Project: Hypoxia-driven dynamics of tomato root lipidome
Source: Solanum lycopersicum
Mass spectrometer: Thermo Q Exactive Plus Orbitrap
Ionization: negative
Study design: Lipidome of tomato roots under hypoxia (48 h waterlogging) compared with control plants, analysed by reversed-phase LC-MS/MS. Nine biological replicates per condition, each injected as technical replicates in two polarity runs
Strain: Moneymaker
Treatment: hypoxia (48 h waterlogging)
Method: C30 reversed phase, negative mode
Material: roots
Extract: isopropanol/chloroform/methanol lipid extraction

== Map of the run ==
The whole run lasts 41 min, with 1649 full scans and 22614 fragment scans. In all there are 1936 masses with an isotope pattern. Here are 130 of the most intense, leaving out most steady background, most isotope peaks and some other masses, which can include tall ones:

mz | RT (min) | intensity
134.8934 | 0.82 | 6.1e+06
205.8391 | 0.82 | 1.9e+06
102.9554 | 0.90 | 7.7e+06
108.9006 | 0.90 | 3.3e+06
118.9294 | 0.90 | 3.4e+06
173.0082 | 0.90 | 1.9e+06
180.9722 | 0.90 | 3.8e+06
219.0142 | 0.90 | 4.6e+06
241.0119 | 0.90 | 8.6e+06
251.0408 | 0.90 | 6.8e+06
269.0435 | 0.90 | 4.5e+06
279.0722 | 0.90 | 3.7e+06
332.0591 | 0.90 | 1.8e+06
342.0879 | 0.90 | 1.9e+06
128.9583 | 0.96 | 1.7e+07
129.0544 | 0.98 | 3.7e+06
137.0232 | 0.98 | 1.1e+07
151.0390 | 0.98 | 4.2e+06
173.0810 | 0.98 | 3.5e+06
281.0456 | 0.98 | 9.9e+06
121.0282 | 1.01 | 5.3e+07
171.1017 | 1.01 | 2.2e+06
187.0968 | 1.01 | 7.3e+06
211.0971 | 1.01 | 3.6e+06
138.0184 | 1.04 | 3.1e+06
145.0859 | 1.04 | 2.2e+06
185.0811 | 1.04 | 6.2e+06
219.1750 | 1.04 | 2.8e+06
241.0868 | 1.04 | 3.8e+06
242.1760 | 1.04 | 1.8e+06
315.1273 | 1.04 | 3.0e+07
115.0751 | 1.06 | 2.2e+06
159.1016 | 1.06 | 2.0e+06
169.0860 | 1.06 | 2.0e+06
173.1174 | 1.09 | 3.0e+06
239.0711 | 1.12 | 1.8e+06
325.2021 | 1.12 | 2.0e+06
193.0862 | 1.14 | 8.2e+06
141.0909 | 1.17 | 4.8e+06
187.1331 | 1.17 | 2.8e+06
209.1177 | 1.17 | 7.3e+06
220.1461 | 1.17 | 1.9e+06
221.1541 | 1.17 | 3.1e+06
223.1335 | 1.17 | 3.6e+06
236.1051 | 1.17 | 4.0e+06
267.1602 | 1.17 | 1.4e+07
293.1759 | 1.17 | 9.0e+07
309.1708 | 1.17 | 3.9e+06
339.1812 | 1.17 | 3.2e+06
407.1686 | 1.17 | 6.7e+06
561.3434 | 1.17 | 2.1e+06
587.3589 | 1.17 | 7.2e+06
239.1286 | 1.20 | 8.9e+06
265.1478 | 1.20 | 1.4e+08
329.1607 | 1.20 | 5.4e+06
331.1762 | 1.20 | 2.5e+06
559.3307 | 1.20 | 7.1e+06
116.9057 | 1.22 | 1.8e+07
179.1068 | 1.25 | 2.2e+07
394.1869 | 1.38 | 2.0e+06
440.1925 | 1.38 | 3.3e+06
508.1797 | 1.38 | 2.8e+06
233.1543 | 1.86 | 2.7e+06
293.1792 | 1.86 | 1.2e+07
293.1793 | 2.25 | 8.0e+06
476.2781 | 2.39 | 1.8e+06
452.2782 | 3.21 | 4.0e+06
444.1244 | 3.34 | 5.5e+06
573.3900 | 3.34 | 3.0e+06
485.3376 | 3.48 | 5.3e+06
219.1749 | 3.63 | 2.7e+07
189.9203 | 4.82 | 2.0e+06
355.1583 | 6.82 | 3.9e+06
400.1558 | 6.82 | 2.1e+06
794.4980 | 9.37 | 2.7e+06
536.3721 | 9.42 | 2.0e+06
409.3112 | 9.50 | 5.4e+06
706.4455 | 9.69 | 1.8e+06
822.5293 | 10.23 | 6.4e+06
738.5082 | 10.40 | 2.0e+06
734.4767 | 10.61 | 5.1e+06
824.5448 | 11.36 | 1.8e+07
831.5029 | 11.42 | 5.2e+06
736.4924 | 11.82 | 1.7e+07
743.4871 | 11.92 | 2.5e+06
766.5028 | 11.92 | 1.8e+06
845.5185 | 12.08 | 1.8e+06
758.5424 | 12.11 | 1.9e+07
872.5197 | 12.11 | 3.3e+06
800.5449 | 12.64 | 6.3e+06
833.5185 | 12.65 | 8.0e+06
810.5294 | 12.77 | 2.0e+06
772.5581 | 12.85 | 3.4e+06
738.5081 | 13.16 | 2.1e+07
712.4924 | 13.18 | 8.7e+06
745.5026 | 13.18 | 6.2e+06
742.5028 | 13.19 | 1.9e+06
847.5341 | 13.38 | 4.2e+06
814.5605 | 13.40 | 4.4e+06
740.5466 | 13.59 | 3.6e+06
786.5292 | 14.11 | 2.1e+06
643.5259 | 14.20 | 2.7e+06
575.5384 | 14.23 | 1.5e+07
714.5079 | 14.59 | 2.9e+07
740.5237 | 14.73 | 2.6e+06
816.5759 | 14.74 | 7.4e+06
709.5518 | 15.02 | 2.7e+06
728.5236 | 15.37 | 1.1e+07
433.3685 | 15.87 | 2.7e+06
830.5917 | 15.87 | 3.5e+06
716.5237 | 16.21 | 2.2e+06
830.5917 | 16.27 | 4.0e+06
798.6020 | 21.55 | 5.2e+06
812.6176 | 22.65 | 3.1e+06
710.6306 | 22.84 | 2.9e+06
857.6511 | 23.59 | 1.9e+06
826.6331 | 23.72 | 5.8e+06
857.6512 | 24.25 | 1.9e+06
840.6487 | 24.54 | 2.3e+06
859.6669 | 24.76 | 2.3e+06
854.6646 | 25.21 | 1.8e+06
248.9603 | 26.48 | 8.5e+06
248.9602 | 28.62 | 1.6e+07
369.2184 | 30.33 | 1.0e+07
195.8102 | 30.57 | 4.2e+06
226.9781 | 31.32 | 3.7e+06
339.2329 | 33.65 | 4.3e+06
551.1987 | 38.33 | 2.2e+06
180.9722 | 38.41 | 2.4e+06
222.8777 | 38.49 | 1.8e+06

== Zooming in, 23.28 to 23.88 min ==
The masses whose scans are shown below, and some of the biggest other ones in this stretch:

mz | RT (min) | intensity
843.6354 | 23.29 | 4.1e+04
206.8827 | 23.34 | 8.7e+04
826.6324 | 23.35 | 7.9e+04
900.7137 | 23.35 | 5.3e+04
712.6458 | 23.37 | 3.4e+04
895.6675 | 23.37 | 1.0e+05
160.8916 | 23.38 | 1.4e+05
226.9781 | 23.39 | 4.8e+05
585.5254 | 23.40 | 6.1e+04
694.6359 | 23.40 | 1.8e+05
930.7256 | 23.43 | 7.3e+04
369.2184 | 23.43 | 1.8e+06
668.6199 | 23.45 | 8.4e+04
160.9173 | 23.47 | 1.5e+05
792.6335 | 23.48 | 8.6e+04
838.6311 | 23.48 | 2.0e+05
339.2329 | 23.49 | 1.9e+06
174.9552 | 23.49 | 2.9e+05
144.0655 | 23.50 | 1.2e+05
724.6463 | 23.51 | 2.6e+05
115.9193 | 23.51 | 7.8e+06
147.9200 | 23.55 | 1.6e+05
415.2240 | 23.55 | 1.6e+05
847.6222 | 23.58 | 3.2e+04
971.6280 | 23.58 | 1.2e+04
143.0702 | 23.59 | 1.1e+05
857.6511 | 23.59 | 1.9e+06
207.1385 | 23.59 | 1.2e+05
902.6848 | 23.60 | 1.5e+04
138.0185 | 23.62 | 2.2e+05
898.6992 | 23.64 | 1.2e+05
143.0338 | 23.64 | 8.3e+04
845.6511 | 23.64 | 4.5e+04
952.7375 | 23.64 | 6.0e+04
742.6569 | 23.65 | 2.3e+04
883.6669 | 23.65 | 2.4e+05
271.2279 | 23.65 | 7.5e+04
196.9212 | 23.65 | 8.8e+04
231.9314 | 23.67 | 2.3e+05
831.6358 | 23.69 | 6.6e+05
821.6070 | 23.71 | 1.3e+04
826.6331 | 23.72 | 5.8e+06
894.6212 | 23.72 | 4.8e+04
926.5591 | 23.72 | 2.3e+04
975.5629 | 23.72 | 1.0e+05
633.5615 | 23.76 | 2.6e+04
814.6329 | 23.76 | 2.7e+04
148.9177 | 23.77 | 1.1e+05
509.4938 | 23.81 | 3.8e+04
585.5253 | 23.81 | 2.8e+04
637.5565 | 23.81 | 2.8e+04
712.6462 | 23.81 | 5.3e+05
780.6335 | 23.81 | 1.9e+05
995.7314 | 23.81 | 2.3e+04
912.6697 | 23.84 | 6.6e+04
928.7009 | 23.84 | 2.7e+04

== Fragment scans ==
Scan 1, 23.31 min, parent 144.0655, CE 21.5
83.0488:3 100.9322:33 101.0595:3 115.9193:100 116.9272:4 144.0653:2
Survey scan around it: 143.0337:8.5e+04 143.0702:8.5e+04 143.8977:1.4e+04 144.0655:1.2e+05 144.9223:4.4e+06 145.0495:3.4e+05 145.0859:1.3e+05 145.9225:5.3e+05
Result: Reads as inorganic or metal-containing ion. Estimated probability 0.80.

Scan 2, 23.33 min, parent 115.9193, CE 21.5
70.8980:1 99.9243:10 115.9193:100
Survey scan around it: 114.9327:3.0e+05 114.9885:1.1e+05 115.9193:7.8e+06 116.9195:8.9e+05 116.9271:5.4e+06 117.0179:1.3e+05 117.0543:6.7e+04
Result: Reads as inorganic or metal-containing ion. A better scan would help confirm this. Estimated probability 0.78.

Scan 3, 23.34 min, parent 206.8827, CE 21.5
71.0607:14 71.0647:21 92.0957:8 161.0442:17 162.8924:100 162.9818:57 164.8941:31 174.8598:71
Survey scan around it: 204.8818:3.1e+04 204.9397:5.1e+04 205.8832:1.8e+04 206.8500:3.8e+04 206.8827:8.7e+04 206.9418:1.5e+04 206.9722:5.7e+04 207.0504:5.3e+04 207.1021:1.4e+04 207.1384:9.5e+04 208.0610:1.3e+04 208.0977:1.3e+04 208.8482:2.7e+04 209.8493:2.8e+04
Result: Reads as inorganic or metal-containing ion. Estimated probability 0.80. The spectrum may be mixed.

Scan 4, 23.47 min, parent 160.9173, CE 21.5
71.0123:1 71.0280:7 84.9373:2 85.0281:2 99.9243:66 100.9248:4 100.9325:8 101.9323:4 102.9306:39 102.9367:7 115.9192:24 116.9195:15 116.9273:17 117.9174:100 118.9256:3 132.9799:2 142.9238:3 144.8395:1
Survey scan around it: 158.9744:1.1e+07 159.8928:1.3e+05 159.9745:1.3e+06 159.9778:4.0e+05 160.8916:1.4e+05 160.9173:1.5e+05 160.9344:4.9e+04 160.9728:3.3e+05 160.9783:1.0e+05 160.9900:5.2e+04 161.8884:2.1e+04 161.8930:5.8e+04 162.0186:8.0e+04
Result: Reads as inorganic or metal-containing ion. Estimated probability 0.80. The spectrum may be mixed.

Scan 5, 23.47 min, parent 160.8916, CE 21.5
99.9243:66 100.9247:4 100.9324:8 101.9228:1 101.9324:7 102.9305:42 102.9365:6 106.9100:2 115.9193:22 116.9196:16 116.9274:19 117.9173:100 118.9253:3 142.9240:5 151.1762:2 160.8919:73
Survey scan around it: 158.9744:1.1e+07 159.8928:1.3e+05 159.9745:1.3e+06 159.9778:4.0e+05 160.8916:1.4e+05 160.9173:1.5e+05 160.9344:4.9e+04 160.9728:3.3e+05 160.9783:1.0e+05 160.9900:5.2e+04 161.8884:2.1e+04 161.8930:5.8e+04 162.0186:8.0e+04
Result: Reads as inorganic or metal-containing ion. Estimated probability 0.80. The spectrum may be mixed.

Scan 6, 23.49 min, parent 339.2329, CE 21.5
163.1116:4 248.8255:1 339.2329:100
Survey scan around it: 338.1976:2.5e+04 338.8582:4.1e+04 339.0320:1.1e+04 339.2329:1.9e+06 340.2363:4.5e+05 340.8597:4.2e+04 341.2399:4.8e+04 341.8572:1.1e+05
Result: Likely 2,2`-Methylenebis(6-tert-butyl-p-cresol), Cc1cc(Cc2cc(C)cc(C(C)(C)C)c2O)c(O)c(C(C)(C)C)c1 (C23H32O2, [M-H]-).

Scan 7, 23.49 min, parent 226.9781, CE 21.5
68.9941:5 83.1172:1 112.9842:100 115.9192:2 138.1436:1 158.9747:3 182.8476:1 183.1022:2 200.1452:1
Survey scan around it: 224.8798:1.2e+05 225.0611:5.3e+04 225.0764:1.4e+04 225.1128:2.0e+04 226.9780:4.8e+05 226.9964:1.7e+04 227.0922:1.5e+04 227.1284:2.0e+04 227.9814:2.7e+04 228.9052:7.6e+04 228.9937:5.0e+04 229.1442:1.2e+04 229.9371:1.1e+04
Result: Reads as inorganic or metal-containing ion. A better scan would help confirm this. Estimated probability 0.78.

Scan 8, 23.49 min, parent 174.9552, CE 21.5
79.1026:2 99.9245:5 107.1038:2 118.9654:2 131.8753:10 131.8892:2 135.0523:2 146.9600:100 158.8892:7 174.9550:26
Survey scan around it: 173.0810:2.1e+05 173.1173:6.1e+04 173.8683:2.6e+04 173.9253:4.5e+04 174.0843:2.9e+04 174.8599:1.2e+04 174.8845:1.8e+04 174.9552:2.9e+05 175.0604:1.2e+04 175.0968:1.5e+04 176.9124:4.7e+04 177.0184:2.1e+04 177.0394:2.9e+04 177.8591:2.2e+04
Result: Reads as inorganic or metal-containing ion. Estimated probability 0.80.

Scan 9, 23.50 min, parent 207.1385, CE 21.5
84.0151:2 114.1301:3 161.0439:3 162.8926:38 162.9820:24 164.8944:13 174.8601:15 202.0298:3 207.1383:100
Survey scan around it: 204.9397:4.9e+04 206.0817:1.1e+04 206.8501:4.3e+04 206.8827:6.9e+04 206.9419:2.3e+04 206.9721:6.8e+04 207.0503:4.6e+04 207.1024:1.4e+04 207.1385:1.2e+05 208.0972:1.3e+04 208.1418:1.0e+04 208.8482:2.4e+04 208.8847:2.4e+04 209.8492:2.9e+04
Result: Reads as inorganic or metal-containing ion. Estimated probability 0.80. The spectrum may be mixed.

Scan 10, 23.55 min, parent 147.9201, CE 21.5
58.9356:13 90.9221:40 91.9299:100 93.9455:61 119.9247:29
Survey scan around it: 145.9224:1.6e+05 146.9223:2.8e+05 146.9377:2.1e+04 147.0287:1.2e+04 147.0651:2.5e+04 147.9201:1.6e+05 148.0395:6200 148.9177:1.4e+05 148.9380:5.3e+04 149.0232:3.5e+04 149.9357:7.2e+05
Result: Reads as inorganic or metal-containing ion. Estimated probability 0.80.

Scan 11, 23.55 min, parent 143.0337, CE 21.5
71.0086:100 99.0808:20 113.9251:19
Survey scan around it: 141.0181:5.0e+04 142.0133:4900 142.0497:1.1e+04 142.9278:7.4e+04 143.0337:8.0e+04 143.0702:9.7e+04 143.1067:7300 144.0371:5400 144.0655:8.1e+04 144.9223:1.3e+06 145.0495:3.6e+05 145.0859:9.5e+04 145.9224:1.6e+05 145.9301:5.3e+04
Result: Reads as inorganic or metal-containing ion. A better scan would help confirm this. Estimated probability 0.78. The spectrum may be mixed.

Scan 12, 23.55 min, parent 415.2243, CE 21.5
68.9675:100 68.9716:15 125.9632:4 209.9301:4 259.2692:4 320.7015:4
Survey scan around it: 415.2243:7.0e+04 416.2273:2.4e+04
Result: Tentative composition C23H31N2O5-. Another ion of the same compound would help confirm this. Some main peaks are unassigned, so the spectrum may be mixed.

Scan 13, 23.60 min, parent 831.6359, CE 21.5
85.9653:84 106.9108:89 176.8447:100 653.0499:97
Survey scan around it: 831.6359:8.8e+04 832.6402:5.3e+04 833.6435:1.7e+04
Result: Tentative composition C50H87O9-. A better scan would help confirm this. Some main peaks are unassigned, so the spectrum may be mixed.

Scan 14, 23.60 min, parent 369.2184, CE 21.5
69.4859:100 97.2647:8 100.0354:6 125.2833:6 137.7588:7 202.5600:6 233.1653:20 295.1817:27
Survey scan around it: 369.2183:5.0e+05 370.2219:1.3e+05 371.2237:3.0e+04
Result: Tentative composition C22H29N2O3-. Some main peaks are unassigned, so the spectrum may be mixed.

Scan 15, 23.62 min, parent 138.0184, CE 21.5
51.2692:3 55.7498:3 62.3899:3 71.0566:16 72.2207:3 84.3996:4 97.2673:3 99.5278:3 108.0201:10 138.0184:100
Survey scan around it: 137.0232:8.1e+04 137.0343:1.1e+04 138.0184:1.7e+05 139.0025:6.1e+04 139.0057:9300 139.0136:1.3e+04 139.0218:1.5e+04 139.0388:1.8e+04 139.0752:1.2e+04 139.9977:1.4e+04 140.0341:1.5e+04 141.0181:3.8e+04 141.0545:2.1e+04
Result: Reads as inorganic or metal-containing ion. A better scan would help confirm this. Estimated probability 0.78.

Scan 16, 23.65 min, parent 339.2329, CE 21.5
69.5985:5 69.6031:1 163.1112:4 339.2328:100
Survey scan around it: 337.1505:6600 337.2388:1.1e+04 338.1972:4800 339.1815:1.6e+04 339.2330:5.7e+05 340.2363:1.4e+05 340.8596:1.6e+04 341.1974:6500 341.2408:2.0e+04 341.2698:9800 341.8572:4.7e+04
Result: Ion formula C23H31O2-; adduct and structure open. A better scan would help confirm this.

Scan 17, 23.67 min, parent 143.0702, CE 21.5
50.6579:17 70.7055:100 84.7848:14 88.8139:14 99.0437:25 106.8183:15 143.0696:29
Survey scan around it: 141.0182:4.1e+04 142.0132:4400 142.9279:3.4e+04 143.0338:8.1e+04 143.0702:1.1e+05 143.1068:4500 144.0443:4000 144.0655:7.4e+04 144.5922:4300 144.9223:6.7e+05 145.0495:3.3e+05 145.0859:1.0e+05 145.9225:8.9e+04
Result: Reads as inorganic or metal-containing ion. A better scan would help confirm this. Estimated probability 0.78. The spectrum may be mixed.

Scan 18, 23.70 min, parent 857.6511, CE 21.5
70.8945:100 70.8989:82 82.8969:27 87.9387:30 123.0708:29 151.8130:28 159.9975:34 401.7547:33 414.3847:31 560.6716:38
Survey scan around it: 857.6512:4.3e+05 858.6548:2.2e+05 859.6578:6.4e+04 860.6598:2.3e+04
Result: Tentative composition C52H89O9-. A better scan would help confirm this. Some main peaks are unassigned, so the spectrum may be mixed.

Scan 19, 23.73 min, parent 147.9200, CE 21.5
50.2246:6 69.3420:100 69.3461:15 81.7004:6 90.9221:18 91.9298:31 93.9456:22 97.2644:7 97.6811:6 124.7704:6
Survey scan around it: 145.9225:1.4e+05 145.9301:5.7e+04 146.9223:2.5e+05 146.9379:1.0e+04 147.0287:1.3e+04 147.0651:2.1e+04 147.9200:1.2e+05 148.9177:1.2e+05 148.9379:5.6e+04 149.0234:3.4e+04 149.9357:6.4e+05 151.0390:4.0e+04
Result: Reads as inorganic or metal-containing ion. A better scan would help confirm this. Estimated probability 0.78.

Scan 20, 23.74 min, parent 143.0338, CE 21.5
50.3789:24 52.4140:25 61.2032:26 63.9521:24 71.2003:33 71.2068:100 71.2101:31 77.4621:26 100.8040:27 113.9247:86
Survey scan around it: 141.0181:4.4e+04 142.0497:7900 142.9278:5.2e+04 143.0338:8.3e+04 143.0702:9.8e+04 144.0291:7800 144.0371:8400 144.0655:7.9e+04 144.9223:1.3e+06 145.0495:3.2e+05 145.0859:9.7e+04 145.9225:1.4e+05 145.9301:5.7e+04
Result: Reads as inorganic or metal-containing ion. A better scan would help confirm this. Estimated probability 0.78. The spectrum may be mixed.

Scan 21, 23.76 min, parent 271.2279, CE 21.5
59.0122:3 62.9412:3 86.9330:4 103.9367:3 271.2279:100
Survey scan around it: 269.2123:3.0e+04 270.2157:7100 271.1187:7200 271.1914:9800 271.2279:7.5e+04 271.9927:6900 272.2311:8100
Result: Tentative composition C16H31O3-.

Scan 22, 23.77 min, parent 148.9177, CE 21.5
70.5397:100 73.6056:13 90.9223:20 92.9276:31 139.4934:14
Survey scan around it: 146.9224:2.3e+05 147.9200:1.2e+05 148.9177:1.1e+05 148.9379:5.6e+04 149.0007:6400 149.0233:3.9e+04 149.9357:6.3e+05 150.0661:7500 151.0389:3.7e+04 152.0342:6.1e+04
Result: Reads as inorganic or metal-containing ion. A better scan would help confirm this. Estimated probability 0.78.

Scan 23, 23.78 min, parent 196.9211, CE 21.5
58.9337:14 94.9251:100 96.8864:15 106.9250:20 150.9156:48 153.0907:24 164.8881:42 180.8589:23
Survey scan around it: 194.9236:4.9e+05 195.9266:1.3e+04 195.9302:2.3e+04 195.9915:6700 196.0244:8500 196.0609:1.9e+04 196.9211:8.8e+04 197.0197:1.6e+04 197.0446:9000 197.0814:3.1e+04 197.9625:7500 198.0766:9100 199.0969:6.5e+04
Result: Reads as inorganic or metal-containing ion. Estimated probability 0.80.

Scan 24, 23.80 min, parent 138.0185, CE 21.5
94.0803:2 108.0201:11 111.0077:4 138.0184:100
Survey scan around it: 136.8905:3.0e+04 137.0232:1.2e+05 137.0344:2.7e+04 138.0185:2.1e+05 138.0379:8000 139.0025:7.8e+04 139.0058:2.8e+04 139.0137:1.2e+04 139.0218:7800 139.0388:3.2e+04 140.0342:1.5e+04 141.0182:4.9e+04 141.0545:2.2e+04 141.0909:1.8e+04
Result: Reads as inorganic or metal-containing ion. A better scan would help confirm this. Estimated probability 0.78.

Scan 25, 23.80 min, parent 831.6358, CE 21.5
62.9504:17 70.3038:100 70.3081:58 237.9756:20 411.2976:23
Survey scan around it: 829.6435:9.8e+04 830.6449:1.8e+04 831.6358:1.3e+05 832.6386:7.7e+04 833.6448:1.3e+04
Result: Tentative composition C50H87O9-. A better scan would help confirm this. Some main peaks are unassigned, so the spectrum may be mixed.

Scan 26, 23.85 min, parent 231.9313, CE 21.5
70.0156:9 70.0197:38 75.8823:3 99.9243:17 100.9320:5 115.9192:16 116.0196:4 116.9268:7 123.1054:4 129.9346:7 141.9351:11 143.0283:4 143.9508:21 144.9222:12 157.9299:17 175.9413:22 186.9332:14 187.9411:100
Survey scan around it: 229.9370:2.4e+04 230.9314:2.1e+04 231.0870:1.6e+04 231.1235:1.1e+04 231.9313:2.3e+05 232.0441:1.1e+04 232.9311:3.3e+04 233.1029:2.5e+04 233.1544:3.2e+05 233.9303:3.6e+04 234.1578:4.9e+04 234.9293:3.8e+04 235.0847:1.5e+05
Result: Reads as inorganic or metal-containing ion. Estimated probability 0.80.

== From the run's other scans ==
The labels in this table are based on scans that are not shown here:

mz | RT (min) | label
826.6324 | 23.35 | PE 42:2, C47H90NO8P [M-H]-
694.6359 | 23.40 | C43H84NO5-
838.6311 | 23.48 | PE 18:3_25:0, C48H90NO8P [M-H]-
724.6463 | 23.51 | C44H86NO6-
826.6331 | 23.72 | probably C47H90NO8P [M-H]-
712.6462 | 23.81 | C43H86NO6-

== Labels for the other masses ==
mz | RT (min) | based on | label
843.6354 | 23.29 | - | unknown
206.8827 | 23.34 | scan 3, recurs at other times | probably an inorganic or metal-containing ion (perhaps background, or a peak's tail)
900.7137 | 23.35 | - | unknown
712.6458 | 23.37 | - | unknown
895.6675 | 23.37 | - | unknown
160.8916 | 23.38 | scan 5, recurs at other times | probably an inorganic or metal-containing ion (perhaps background, or a peak's tail)
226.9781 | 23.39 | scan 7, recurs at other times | probably an inorganic or metal-containing ion (perhaps background, or a peak's tail)
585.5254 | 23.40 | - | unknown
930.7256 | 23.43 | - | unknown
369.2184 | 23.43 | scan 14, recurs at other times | tentatively C22H29N2O3- (the spectrum may be mixed) (perhaps background, or a peak's tail)
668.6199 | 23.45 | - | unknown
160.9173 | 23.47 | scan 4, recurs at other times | probably an inorganic or metal-containing ion (perhaps background, or a peak's tail)
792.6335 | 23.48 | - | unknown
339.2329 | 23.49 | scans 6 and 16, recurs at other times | likely 2,2`-Methylenebis(6-tert-butyl-p-cresol), C23H32O2 [M-H]-, usually a lab contaminant (perhaps background, or a peak's tail)
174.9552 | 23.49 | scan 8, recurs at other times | probably an inorganic or metal-containing ion (perhaps background, or a peak's tail)
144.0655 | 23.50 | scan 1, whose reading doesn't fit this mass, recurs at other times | unknown (perhaps background, or a peak's tail)
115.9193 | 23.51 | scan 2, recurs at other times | probably an inorganic or metal-containing ion (perhaps background, or a peak's tail)
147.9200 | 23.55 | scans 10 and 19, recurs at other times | probably an inorganic or metal-containing ion (perhaps background, or a peak's tail)
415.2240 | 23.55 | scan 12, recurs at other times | tentatively C23H31N2O5- (the spectrum may be mixed) (perhaps background, or a peak's tail)
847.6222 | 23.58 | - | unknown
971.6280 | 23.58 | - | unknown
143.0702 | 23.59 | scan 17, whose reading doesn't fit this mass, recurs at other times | unknown (perhaps background, or a peak's tail)
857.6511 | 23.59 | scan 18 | tentatively C52H89O9- (the spectrum may be mixed)
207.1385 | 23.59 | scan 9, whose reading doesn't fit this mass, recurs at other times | unknown (perhaps background, or a peak's tail)
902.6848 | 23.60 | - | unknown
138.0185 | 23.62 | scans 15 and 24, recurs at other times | probably an inorganic or metal-containing ion (perhaps background, or a peak's tail)
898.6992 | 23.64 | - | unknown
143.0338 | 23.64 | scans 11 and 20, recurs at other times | probably an inorganic or metal-containing ion (perhaps background, or a peak's tail)
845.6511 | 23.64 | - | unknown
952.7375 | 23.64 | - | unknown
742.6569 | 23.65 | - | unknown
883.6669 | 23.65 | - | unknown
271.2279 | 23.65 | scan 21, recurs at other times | tentatively C16H31O3- (perhaps background, or a peak's tail)
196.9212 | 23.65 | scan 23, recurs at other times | probably an inorganic or metal-containing ion (perhaps background, or a peak's tail)
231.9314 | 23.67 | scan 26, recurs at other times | probably an inorganic or metal-containing ion (perhaps background, or a peak's tail)
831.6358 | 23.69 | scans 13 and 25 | tentatively C50H87O9- (the spectrum may be mixed)
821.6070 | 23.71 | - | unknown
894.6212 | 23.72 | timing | probably [M-H+HCOONa]- of the molecule that gives 826.6331 (C47H90NO8P)
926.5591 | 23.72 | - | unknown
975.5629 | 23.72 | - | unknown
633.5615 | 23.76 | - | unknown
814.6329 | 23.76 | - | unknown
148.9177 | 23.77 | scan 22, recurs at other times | probably an inorganic or metal-containing ion (perhaps background, or a peak's tail)
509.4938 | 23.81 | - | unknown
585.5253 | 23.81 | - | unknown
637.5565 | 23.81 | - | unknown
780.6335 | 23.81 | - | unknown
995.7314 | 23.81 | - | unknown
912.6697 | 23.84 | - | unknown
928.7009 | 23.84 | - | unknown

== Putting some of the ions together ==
- At 23.72 min, 2 masses probably come from one molecule, C47H90NO8P: 826.6331 [M-H]- and 894.6212 [M-H+HCOONa]-.